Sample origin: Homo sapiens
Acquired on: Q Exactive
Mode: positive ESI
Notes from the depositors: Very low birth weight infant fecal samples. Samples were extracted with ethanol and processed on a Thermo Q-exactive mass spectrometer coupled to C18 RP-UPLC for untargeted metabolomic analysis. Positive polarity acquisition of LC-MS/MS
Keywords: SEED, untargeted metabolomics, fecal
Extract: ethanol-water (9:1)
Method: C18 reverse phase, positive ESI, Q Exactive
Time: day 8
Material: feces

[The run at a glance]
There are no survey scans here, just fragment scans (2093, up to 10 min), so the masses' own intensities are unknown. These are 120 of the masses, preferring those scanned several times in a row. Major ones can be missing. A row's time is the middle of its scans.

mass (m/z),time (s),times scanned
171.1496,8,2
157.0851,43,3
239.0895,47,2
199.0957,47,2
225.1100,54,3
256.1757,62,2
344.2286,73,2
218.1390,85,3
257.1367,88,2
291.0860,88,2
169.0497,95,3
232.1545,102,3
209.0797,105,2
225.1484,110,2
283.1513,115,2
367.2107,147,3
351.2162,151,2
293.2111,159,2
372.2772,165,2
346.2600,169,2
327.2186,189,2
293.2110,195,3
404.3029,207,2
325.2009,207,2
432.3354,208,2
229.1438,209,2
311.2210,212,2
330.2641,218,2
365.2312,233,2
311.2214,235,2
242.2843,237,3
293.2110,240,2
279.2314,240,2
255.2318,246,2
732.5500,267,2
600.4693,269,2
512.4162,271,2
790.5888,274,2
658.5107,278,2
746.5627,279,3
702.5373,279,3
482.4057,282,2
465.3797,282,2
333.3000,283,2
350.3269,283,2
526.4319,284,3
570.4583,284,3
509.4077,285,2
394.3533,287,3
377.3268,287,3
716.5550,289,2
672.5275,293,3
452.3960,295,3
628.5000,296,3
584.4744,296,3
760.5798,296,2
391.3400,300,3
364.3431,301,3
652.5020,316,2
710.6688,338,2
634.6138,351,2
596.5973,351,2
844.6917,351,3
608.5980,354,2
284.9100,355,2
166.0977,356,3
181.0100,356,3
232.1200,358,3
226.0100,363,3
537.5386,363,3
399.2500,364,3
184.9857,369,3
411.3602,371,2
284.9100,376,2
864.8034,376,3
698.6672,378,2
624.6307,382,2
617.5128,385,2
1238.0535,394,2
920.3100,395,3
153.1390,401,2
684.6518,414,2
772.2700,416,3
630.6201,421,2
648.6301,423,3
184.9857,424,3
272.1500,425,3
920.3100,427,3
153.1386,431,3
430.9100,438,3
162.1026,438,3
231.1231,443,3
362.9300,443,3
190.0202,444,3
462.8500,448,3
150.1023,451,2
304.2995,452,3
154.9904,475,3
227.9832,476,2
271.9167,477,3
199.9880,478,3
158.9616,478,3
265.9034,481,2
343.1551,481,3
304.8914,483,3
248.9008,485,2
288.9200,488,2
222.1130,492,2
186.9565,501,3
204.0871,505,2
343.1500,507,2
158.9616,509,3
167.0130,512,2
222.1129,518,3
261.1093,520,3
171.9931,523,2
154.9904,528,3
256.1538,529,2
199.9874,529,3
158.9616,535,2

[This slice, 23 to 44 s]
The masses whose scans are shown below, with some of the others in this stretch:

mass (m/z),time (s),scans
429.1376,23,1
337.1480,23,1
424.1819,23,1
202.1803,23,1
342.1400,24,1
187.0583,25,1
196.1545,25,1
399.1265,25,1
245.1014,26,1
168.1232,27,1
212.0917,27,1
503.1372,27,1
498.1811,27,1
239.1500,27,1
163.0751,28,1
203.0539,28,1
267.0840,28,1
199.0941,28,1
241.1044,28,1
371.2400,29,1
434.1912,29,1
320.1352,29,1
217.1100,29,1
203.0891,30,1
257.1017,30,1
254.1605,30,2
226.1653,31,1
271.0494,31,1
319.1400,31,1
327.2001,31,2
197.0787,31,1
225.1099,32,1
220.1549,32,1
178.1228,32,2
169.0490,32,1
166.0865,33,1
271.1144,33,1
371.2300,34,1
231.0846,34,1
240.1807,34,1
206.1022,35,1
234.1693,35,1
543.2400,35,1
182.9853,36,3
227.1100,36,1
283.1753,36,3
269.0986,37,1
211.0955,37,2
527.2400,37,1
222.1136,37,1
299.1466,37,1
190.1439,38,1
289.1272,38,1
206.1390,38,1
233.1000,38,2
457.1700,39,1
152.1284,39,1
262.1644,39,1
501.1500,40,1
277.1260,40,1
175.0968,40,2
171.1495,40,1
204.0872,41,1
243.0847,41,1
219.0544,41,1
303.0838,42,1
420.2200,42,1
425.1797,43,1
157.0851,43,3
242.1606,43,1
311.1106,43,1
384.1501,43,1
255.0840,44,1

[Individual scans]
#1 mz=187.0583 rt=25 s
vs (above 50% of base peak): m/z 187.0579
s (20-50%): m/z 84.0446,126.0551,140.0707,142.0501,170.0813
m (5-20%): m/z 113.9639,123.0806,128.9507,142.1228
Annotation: Ion formula probably C6H12NaO5+. This spectrum alone may not be enough to confirm it. Some main peaks are unassigned, so the spectrum may be mixed.

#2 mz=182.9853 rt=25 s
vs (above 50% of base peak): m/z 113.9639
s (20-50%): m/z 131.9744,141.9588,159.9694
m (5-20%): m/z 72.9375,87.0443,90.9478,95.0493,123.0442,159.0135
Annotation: Reads as inorganic or metal-containing ion. (p = 0.80)

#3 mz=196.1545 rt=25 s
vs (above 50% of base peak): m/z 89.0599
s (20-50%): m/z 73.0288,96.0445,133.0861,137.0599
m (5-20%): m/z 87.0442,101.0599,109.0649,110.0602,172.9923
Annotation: Ion formula probably C8H22NO4+. (p = 0.59).
Peak assignments:
- m/z 73.0288 C3H5O2+
- m/z 87.0442 C4H7O2+
- m/z 89.0599 C4H9O2+
- m/z 101.0599 C5H9O2+
- m/z 133.0861 C6H13O3+
Structure candidates for C8H18O4 [M+NH4]+, most likely first:
- 2-[2-(2-Ethoxyethoxy)ethoxy]ethanol, CCOCCOCCOCCO 0.21
- none of these 0.79

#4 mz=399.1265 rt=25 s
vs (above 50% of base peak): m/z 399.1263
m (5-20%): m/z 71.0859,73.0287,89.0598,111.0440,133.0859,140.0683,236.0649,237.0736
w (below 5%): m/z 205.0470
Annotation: Ion formula probably C16H24NaO10+. (p = 0.51).
Peak assignments:
- m/z 71.0859 C5H11+
- m/z 73.0287 C3H5O2+
- m/z 89.0598 C4H9O2+
- m/z 111.0440 C6H7O2+
- m/z 133.0859 C6H13O3+
- m/z 205.0470 C9H10NaO4+
- m/z 236.0649 C10H13NaO5+•
- m/z 237.0736 C10H14NaO5+
- m/z 399.1263 C16H24NaO10+ precursor

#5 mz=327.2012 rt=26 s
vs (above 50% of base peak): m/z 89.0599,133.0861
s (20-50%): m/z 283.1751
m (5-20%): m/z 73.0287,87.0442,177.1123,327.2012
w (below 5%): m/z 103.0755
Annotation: [M+H]+ of C14H30O8; best candidate, uncertain: heptaethylene glycol, OCCOCCOCCOCCOCCOCCOCCO. (p = 0.58).
Peak assignments:
- m/z 73.0287 C3H5O2+
- m/z 87.0442 C4H7O2+
- m/z 89.0599 C4H9O2+
- m/z 103.0755 C5H11O2+
- m/z 133.0861 C6H13O3+
- m/z 177.1123 C8H17O4+
- m/z 283.1751 C12H27O7+ (C2H4O lost)
- m/z 327.2012 C14H31O8+ precursor
Structure candidates for C14H30O8 [M+H]+, most likely first:
- heptaethylene glycol, OCCOCCOCCOCCOCCOCCOCCO 0.58
- none of these 0.42

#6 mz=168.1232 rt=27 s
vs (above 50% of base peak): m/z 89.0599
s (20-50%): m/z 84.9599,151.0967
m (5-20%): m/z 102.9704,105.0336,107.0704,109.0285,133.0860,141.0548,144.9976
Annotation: [M+NH4]+ of C6H14O4; best candidate, uncertain: Triethylene glycol, OCCOCCOCCO. (p = 0.69).
Peak assignments:
- m/z 89.0599 C4H9O2+
- m/z 107.0704 C4H11O3+ (C2H7NO lost)
- m/z 133.0860 C6H13O3+ (H2O + NH3 lost)
- m/z 151.0967 C6H15O4+ (NH3 lost)
Structure candidates for C6H14O4 [M+NH4]+, most likely first:
- Triethylene glycol, OCCOCCOCCO 0.69
- none of these 0.31

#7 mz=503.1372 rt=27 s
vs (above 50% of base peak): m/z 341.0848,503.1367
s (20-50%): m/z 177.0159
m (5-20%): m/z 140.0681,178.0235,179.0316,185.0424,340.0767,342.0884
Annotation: Ion C19H28NaO14+, likely [M+Na]+ of C19H28O14; structure open. (p = 0.99).
Peak assignments:
- m/z 177.0159 C7H6NaO4+
- m/z 178.0235 C7H7NaO4+•
- m/z 179.0316 C7H8NaO4+
- m/z 185.0424 C6H10NaO5+
- m/z 340.0767 C13H17NaO9+•
- m/z 341.0848 C13H18NaO9+
- m/z 503.1367 C19H28NaO14+ precursor
Structure candidates for C19H28O14 [M+Na]+, most likely first:
- COc1cc(O)cc(OC2OC(CO)C(O)C(O)C2O)c1OC1OC(CO)C(O)C(O)C1O (in silico) 0.11
- COc1c(OC2OC(CO)C(O)C(O)C2O)ccc(OC2OC(CO)C(O)C(O)C2O)c1O (in silico) 0.04
- COc1cc(OC2OC(CO)C(O)C(O)C2O)cc(O)c1OC1OC(CO)C(O)C(O)C1O (in silico) 0.04
- none of these 0.81

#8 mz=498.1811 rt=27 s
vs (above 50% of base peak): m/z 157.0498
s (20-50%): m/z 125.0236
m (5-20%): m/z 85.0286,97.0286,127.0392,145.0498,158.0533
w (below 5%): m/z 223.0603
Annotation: Comes out with scan 7, and together they fit one molecule, C19H28O14, as [M+Na]+ there and [M+NH4]+ here. So this ion is probably C19H32NO14+.
Peak assignments:
- m/z 85.0286 C4H5O2+
- m/z 97.0286 C5H5O2+
- m/z 127.0392 C6H7O3+
- m/z 145.0498 C6H9O4+
- m/z 157.0498 C7H9O4+
- m/z 223.0603 C11H11O5+

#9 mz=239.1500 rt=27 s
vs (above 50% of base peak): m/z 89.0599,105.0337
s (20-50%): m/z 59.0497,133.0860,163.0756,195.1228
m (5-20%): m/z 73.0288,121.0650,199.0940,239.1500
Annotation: Composition C10H23O6+; not identified further. May be an in-source fragment. (p = 1.00).
Peak assignments:
- m/z 59.0497 C3H7O+
- m/z 73.0288 C3H5O2+
- m/z 89.0599 C4H9O2+
- m/z 105.0337 C7H5O+
- m/z 121.0650 C8H9O+
- m/z 133.0860 C6H13O3+
- m/z 195.1228 C8H19O5+ (C2H4O lost)
- m/z 239.1500 C10H23O6+ precursor

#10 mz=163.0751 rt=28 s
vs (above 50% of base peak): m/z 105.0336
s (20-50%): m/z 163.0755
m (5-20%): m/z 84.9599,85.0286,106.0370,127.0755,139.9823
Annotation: Composition C10H11O2+; not identified further. May be an in-source fragment. (p = 1.00).
Peak assignments:
- m/z 85.0286 C4H5O2+ (C6H6 lost)
- m/z 105.0336 C7H5O+ (C3H6O lost)
- m/z 163.0755 C10H11O2+ precursor

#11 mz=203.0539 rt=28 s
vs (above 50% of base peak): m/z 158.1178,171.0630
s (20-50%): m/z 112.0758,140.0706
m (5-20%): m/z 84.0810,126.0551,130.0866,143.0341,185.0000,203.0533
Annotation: Mass differences fit C2H4O2 to 143.0341. Formula: undetermined. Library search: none.

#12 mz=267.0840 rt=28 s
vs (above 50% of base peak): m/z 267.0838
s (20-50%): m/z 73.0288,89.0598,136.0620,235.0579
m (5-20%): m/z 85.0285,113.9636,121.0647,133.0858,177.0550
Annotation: Ion formula probably C11H16NaO6+. This scan alone may not settle the call. (p = 0.74).
Peak assignments:
- m/z 73.0288 C3H5O2+
- m/z 85.0285 C4H5O2+
- m/z 89.0598 C4H9O2+
- m/z 121.0647 C8H9O+
- m/z 133.0858 C6H13O3+
- m/z 177.0550 C10H9O3+
- m/z 235.0579 C10H12NaO5+ (CH4O lost)
- m/z 267.0838 C11H16NaO6+ precursor

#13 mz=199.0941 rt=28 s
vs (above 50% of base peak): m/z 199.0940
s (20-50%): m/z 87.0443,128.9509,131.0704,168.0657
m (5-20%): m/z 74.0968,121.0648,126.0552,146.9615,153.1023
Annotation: Small ions: 87.0443 C4H7O2+. Formula: undetermined. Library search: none.

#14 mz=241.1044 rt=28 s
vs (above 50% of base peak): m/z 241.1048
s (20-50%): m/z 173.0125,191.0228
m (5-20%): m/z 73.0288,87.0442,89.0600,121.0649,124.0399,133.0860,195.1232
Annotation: Ion formula probably C10H18NaO5+. This ion alone may not settle the call.

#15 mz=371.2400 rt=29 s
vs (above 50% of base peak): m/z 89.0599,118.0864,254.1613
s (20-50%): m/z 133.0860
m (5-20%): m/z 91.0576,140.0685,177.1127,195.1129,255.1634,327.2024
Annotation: Small ions: 118.0864 C5H12NO2+, 89.0599 C4H9O2+. Formula: undetermined. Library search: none.

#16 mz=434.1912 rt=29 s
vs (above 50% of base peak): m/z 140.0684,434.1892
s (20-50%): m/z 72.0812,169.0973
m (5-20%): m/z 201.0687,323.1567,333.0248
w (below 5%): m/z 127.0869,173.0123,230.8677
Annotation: Ion formula probably C17H32N5O4S2+. This scan alone may not settle the call. (p = 0.61).
Peak assignments:
- m/z 72.0812 C4H10N+
- m/z 127.0869 C6H11N2O+
- m/z 140.0684 C5H8N4O+•
- m/z 169.0973 C8H13N2O2+
- m/z 173.0123 C4H5N4O2S+
- m/z 201.0687 C8H13N2O2S+
- m/z 323.1567 C12H27N4O2S2+
- m/z 434.1892 C17H32N5O4S2+ precursor

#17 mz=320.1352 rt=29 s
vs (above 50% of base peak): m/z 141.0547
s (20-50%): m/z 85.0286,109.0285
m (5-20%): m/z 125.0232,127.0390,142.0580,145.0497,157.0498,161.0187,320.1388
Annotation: Ion C13H22NO8+, likely [M+NH4]+ of C13H18O8; structure open. (p = 0.99).
Peak assignments:
- m/z 85.0286 C4H5O2+
- m/z 109.0285 C6H5O2+
- m/z 125.0232 C6H5O3+
- m/z 127.0390 C6H7O3+
- m/z 141.0547 C7H9O3+
- m/z 145.0497 C6H9O4+
- m/z 157.0498 C7H9O4+
Structure candidates for C13H18O8 [M+NH4]+, most likely first:
- Methoxybenzenediol + O-Hex, COc1cc(O)ccc1OC1OC(CO)C(O)C(O)C1O 0.26
- COc1cc(O)cc(OC2OC(CO)C(O)C(O)C2O)c1 0.13
- Tachioside, COc1cc(OC2OC(CO)C(O)C(O)C2O)ccc1O 0.12
- COc1ccc(O)c(OC2OC(CO)C(O)C(O)C2O)c1 0.07
- COc1c(O)cccc1OC1OC(CO)C(O)C(O)C1O 0.06
- none of these 0.36

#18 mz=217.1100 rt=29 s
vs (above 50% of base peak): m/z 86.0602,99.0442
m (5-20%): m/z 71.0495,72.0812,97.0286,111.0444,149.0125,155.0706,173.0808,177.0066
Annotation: Small ions: 86.0602 C4H8NO+, 72.0812 C4H10N+. Formula: undetermined. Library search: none.

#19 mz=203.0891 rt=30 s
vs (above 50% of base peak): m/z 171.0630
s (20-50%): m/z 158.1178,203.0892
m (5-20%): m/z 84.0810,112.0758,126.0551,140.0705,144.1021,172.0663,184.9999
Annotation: Ion C7H16NaO5+, likely [M+Na]+ of C7H16O5; structure open. This scan alone may not settle the call. (p = 0.90).
Peak assignments:
- m/z 171.0630 C6H12NaO4+ (CH4O lost)
- m/z 203.0892 C7H16NaO5+ precursor
Structure candidates for C7H16O5 [M+Na]+, most likely first:
- COC(CC(O)C(O)CO)OC (in silico) 0.07
- COC(OC)C(O)C(O)C(C)O (in silico) 0.04
- none of these 0.89

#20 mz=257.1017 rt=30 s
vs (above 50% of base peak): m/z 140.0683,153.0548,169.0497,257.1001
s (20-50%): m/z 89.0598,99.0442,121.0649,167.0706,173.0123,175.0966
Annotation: Small ions: 89.0598 C4H9O2+. Formula: undetermined. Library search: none.

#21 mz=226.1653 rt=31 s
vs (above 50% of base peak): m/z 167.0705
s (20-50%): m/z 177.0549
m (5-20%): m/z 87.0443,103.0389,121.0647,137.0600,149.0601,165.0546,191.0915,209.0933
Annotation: Ion formula probably C9H24NO5+. This spectrum alone may not be enough to confirm it. Some main peaks are unassigned, so the spectrum may be mixed.

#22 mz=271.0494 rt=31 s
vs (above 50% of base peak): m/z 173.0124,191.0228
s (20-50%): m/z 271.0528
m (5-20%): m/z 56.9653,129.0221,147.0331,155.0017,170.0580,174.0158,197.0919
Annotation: Reads as metal adduct ion. (p = 0.67)

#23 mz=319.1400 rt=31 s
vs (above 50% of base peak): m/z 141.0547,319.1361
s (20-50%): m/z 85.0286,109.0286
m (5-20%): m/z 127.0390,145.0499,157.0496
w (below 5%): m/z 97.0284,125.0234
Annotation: Small ions: 85.0286 C4H5O2+. Tentative formulas, best first: C14H23O8+ 0.50; C15H19N4O4+ 0.33. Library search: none.

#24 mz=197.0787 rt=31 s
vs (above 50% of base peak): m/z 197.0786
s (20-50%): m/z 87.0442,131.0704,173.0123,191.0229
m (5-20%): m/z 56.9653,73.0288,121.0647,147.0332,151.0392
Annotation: Ion formula probably C8H14NaO4+. This scan alone may not settle the call.

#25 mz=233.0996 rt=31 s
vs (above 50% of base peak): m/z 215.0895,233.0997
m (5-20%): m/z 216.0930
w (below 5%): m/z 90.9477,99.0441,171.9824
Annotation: Ion formula probably C8H18NaO6+. (p = 0.56).
Peak assignments:
- m/z 215.0895 C8H16NaO5+ (H2O lost)
- m/z 233.0997 C8H18NaO6+ precursor

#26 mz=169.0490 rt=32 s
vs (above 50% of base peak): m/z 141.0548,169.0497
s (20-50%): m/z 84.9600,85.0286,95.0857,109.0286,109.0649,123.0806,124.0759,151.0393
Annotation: Composition C8H9O4+; not identified further. (p = 0.96).
Peak assignments:
- m/z 85.0286 C4H5O2+ (C4H4O2 lost)
- m/z 109.0286 C6H5O2+ (C2H4O2 lost)
- m/z 141.0548 C7H9O3+ (CO lost)
- m/z 151.0393 C8H7O3+ (H2O lost)
- m/z 169.0497 C8H9O4+ precursor

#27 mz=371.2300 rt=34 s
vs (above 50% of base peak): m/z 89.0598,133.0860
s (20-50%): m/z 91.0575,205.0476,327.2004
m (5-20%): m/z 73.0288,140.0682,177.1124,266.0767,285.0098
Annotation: [M+H]+ of C16H34O9; probably Octaethylene glycol, OCCOCCOCCOCCOCCOCCOCCOCCO or a near isomer. (p = 0.85).
Peak assignments:
- m/z 73.0288 C3H5O2+
- m/z 89.0598 C4H9O2+
- m/z 133.0860 C6H13O3+
- m/z 177.1124 C8H17O4+
- m/z 327.2004 C14H31O8+ (C2H4O lost)
Structure candidates for C16H34O9 [M+H]+, most likely first:
- Octaethylene glycol, OCCOCCOCCOCCOCCOCCOCCOCCO 0.50
- none of these 0.50

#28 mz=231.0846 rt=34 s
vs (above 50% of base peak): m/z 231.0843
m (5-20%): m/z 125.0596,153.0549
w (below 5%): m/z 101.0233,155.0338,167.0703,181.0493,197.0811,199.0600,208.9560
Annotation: Ion C8H16NaO6+, likely [M+Na]+ of C8H16O6; structure open. This scan alone may not settle the call. (p = 0.82).
Peak assignments:
- m/z 101.0233 C4H5O3+
- m/z 125.0596 C7H9O2+
- m/z 153.0549 C8H9O3+
- m/z 231.0843 C8H16NaO6+ precursor

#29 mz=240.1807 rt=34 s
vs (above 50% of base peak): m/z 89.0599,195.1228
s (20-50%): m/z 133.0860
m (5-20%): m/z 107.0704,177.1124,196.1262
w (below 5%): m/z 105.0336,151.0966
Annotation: Likely 3,6,9,12-Tetraoxatetradecan-1-ol, CCOCCOCCOCCOCCO (C10H22O5, [M+NH4]+). (p = 0.73). Likely class: Organooxygen compounds.
Peak assignments:
- m/z 89.0599 C4H9O2+
- m/z 107.0704 C4H11O3+
- m/z 151.0966 C6H15O4+ (C4H11NO lost)
- m/z 177.1124 C8H17O4+
- m/z 195.1228 C8H19O5+ (C2H7N lost)
Structure candidates for C10H22O5 [M+NH4]+, most likely first:
- 3,6,9,12-Tetraoxatetradecan-1-ol, CCOCCOCCOCCOCCO 0.73
- none of these 0.27

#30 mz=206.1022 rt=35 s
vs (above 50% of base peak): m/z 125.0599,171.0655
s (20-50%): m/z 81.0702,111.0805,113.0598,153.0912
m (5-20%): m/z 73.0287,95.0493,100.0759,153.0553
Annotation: Ion C8H16NO5+, likely [M+NH4]+ of C8H12O5; structure open. (p = 0.97).
Peak assignments:
- m/z 73.0287 C3H5O2+
- m/z 81.0702 C6H9+
- m/z 95.0493 C6H7O+
- m/z 111.0805 C7H11O+ (CH5NO4 lost)
- m/z 113.0598 C6H9O2+ (C2H7NO3 lost)
- m/z 125.0599 C7H9O2+
- m/z 153.0553 C8H9O3+ (2 H2O + NH3 lost)
- m/z 171.0655 C8H11O4+ (H2O + NH3 lost)

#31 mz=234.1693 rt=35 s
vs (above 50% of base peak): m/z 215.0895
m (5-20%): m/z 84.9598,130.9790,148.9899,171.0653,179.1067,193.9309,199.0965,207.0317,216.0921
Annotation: Ion formula probably C11H24NO4+. This scan alone may not settle the call.

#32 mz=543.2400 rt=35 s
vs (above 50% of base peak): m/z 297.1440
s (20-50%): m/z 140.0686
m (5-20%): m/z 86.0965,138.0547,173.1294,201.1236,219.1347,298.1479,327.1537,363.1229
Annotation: Mass differences fit C12H20O10 to 219.1347. Small ions: 86.0965 C5H12N+. Formula: undetermined. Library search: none.

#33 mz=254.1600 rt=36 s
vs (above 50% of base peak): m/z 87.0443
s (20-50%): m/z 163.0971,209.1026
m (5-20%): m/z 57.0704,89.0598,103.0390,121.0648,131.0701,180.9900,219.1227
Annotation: Ion C10H24NO6+, likely [M+NH4]+ of C10H20O6; structure open. (p = 0.93).
Peak assignments:
- m/z 57.0704 C4H9+
- m/z 87.0443 C4H7O2+
- m/z 89.0598 C4H9O2+
- m/z 103.0390 C4H7O3+
- m/z 121.0648 C8H9O+
- m/z 131.0701 C6H11O3+
- m/z 163.0971 C7H15O4+ (C3H9NO2 lost)
- m/z 209.1026 C8H17O6+ (C2H7N lost)
- m/z 219.1227 C10H19O5+ (H2O + NH3 lost)

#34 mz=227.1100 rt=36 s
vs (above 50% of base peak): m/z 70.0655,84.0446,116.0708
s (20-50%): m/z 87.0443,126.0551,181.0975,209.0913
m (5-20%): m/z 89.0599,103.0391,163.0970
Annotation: Small ions: 116.0708 C5H10NO2+, 89.0599 C4H9O2+, 87.0443 C4H7O2+, 84.0446 C4H6NO+, 70.0655 C4H8N+. Formula: undetermined. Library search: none.

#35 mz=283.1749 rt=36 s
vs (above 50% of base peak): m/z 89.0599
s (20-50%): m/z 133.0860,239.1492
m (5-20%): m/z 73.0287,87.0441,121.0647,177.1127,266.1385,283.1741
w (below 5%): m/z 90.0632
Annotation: [M+H]+ of C12H26O7. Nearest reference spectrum Hexaethylene glycol, OCCOCCOCCOCCOCCOCCO; the fit is partial, so an isomer is as likely.
Peak assignments:
- m/z 87.0441 C4H7O2+
- m/z 89.0599 C4H9O2+
- m/z 133.0860 C6H13O3+
- m/z 177.1127 C8H17O4+
- m/z 239.1492 C10H23O6+ (C2H4O lost)
- m/z 283.1741 C12H27O7+ precursor

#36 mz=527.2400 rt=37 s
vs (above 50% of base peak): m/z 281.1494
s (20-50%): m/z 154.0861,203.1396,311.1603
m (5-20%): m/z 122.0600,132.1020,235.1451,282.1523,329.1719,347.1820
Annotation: Ion C21H39N2O13+, likely [M+H]+ of C21H38N2O13; structure open. (p = 0.74).
Peak assignments:
- m/z 122.0600 C7H8NO+
- m/z 132.1020 C6H14NO2+
- m/z 154.0861 C8H12NO2+
- m/z 203.1396 C9H19N2O3+
- m/z 235.1451 C13H19N2O2+
- m/z 281.1494 C14H21N2O4+
- m/z 329.1719 C15H25N2O6+
- m/z 347.1820 C15H27N2O7+

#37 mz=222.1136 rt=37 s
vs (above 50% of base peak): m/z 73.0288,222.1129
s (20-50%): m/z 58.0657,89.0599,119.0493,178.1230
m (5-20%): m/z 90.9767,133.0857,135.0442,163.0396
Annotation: Ion formula probably C12H16NO3+. (p = 0.61).
Peak assignments:
- m/z 58.0657 C3H8N+
- m/z 73.0288 C3H5O2+
- m/z 119.0493 C8H7O+
- m/z 135.0442 C8H7O2+ (C4H9NO lost)
- m/z 163.0396 C9H7O3+ (C3H9N lost)
- m/z 178.1230 C11H16NO+ (CO2 lost)
- m/z 222.1129 C12H16NO3+ precursor

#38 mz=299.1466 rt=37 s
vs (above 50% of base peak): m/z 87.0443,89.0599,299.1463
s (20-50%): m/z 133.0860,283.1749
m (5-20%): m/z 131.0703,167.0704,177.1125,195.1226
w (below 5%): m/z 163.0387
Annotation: Ion formula probably C13H24NaO6+. This scan alone may not settle the call. (p = 0.80).
Peak assignments:
- m/z 87.0443 C4H7O2+
- m/z 89.0599 C4H9O2+
- m/z 131.0703 C6H11O3+
- m/z 133.0860 C6H13O3+
- m/z 177.1125 C8H17O4+
- m/z 195.1226 C8H19O5+
- m/z 299.1463 C13H24NaO6+ precursor

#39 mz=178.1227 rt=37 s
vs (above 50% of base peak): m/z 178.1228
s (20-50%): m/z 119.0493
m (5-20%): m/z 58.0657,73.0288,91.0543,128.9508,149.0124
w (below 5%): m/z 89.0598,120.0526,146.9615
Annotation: Ion C11H16NO+, likely [M]+ of C11H16NO; structure open. (p = 0.83).
Peak assignments:
- m/z 58.0657 C3H8N+
- m/z 91.0543 C7H7+ (C4H9NO lost)
- m/z 119.0493 C8H7O+ (C3H9N lost)
- m/z 178.1228 C11H16NO+ precursor
Structure candidates for C11H16NO [M]+, most likely first:
- trimethyl(phenacyl)azanium, C[N+](C)(C)CC(=O)c1ccccc1 0.52
- none of these 0.48

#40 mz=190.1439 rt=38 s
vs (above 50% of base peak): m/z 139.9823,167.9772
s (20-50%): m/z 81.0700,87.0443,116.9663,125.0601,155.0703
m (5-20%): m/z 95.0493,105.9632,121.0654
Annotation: Ion formula probably C9H20NO3+. Some main peaks are unassigned, so the spectrum may be mixed.

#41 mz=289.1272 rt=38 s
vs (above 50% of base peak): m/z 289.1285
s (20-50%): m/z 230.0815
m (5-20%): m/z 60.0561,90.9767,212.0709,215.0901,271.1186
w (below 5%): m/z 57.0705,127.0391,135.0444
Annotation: Small ions: 57.0705 C4H9+. Formula: undetermined. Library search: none.

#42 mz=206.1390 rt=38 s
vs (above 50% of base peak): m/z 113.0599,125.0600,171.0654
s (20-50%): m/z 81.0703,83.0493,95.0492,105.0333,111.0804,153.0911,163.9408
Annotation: Ion formula probably C9H20NO4+. (p = 0.81).
Peak assignments:
- m/z 81.0703 C6H9+
- m/z 83.0493 C5H7O+
- m/z 95.0492 C6H7O+
- m/z 105.0333 C7H5O+
- m/z 111.0804 C7H11O+
- m/z 113.0599 C6H9O2+
- m/z 125.0600 C7H9O2+
- m/z 153.0911 C9H13O2+ (2 H2O + NH3 lost)

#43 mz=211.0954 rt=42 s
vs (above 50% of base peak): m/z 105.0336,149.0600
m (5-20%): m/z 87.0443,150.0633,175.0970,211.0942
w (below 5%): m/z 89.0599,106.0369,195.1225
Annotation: [M+H]+ of C11H14O4; best candidate, uncertain: 2-(2-Hydroxyethoxy)ethyl benzoate, O=C(OCCOCCO)c1ccccc1. This scan alone may not settle the call. (p = 0.58).
Peak assignments:
- m/z 87.0443 C4H7O2+
- m/z 89.0599 C4H9O2+
- m/z 105.0336 C7H5O+
- m/z 149.0600 C9H9O2+ (C2H6O2 lost)
Structure candidates for C11H14O4 [M+H]+, most likely first:
- 2-(2-Hydroxyethoxy)ethyl benzoate, O=C(OCCOCCO)c1ccccc1 0.58
- none of these 0.42

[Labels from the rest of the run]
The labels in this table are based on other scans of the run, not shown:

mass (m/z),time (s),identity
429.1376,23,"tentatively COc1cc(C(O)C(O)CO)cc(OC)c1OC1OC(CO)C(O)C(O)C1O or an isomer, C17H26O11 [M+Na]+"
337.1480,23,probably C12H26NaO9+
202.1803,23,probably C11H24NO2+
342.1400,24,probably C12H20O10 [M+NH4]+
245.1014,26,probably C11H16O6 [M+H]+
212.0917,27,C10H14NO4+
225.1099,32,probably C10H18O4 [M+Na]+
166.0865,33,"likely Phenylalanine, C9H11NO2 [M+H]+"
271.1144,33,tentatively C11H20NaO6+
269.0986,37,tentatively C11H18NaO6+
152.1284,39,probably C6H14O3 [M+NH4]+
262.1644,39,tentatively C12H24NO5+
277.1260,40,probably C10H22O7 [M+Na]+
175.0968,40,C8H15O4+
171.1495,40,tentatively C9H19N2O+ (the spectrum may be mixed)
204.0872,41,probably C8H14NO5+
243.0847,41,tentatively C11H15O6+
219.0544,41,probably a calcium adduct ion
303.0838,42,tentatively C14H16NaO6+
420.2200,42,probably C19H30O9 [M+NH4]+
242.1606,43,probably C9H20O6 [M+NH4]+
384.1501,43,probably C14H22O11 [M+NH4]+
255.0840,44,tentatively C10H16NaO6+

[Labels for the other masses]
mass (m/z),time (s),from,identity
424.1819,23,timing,probably [M+NH4]+ of the molecule that gives 429.1376 (C17H26O11)
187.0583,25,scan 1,tentatively C6H12NaO5+ (the spectrum may be mixed)
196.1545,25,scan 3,tentatively C8H22NO4+
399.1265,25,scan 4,tentatively C16H24NaO10+
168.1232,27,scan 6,"tentatively Triethylene glycol, C6H14O4 [M+NH4]+, usually a lab contaminant"
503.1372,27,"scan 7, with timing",probably [M+Na]+ of the molecule that gives 498.1811 (C19H28O14)
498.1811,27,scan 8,probably C19H28O14 [M+NH4]+
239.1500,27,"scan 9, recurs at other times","C10H23O6+ (perhaps background, or a peak's tail)"
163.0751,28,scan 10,C10H11O2+
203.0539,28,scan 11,unassigned
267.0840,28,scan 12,tentatively C11H16NaO6+
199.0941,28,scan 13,unassigned
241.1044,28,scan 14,tentatively C10H18NaO5+
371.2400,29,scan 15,unassigned
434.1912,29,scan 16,tentatively C17H32N5O4S2+
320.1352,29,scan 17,probably C13H18O8 [M+NH4]+
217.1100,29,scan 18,unassigned
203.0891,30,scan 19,probably C7H16O5 [M+Na]+
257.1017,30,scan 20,unassigned
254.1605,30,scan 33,probably C10H20O6 [M+NH4]+
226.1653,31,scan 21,tentatively C9H24NO5+ (the spectrum may be mixed)
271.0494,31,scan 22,probably a metal adduct ion
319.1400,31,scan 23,unassigned
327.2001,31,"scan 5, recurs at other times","tentatively heptaethylene glycol, C14H30O8 [M+H]+, usually a lab contaminant (perhaps background, or a peak's tail)"
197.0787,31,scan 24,tentatively C8H14NaO4+
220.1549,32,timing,probably [M+NH4]+ of the molecule that gives 225.1099 (C10H18O4)
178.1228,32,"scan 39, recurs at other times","probably C11H16NO [M]+ (perhaps background, or a peak's tail)"
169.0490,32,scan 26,C8H9O4+
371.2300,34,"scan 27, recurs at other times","likely Octaethylene glycol or an isomer, C16H34O9 [M+H]+, usually a lab contaminant (perhaps background, or a peak's tail)"
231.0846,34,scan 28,probably C8H16O6 [M+Na]+
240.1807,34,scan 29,"likely 3,6,9,12-Tetraoxatetradecan-1-ol, C10H22O5 [M+NH4]+, usually a lab contaminant"
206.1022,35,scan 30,probably C8H12O5 [M+NH4]+
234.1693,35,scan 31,tentatively C11H24NO4+
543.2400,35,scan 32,unassigned
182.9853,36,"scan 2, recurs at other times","probably an inorganic or metal-containing ion (perhaps background, or a peak's tail)"
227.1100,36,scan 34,unassigned
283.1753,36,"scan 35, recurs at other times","tentatively Hexaethylene glycol or an isomer, C12H26O7 [M+H]+, usually a lab contaminant (perhaps background, or a peak's tail)"
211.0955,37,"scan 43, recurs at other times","tentatively 2-(2-Hydroxyethoxy)ethyl benzoate, C11H14O4 [M+H]+, usually a lab contaminant (perhaps background, or a peak's tail)"
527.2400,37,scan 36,probably C21H38N2O13 [M+H]+
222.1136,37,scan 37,tentatively C12H16NO3+
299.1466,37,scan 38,tentatively C13H24NaO6+
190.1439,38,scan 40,tentatively C9H20NO3+ (the spectrum may be mixed)
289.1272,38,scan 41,unassigned
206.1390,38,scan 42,tentatively C9H20NO4+
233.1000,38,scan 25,tentatively C8H18NaO6+
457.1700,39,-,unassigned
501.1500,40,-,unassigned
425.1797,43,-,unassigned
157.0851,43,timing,probably [M+Na]+ of the molecule that gives 152.1284 (C6H14O3)
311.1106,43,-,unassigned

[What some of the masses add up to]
- At 23 s, 2 masses probably come from one molecule, tentatively COc1cc(C(O)C(O)CO)cc(OC)c1OC1OC(CO)C(O)C(O)C1O or an isomer (C17H26O11): 429.1376 [M+Na]+ and 424.1819 [M+NH4]+.
- At 27 s, 2 masses probably come from one molecule, C19H28O14: 498.1811 [M+NH4]+ and 503.1372 [M+Na]+.
- At 32 s, 2 masses probably come from one molecule, C10H18O4: 225.1099 [M+Na]+ and 220.1549 [M+NH4]+.
- At 39 s, 2 masses probably come from one molecule, C6H14O3: 152.1284 [M+NH4]+ and 157.0851 [M+Na]+.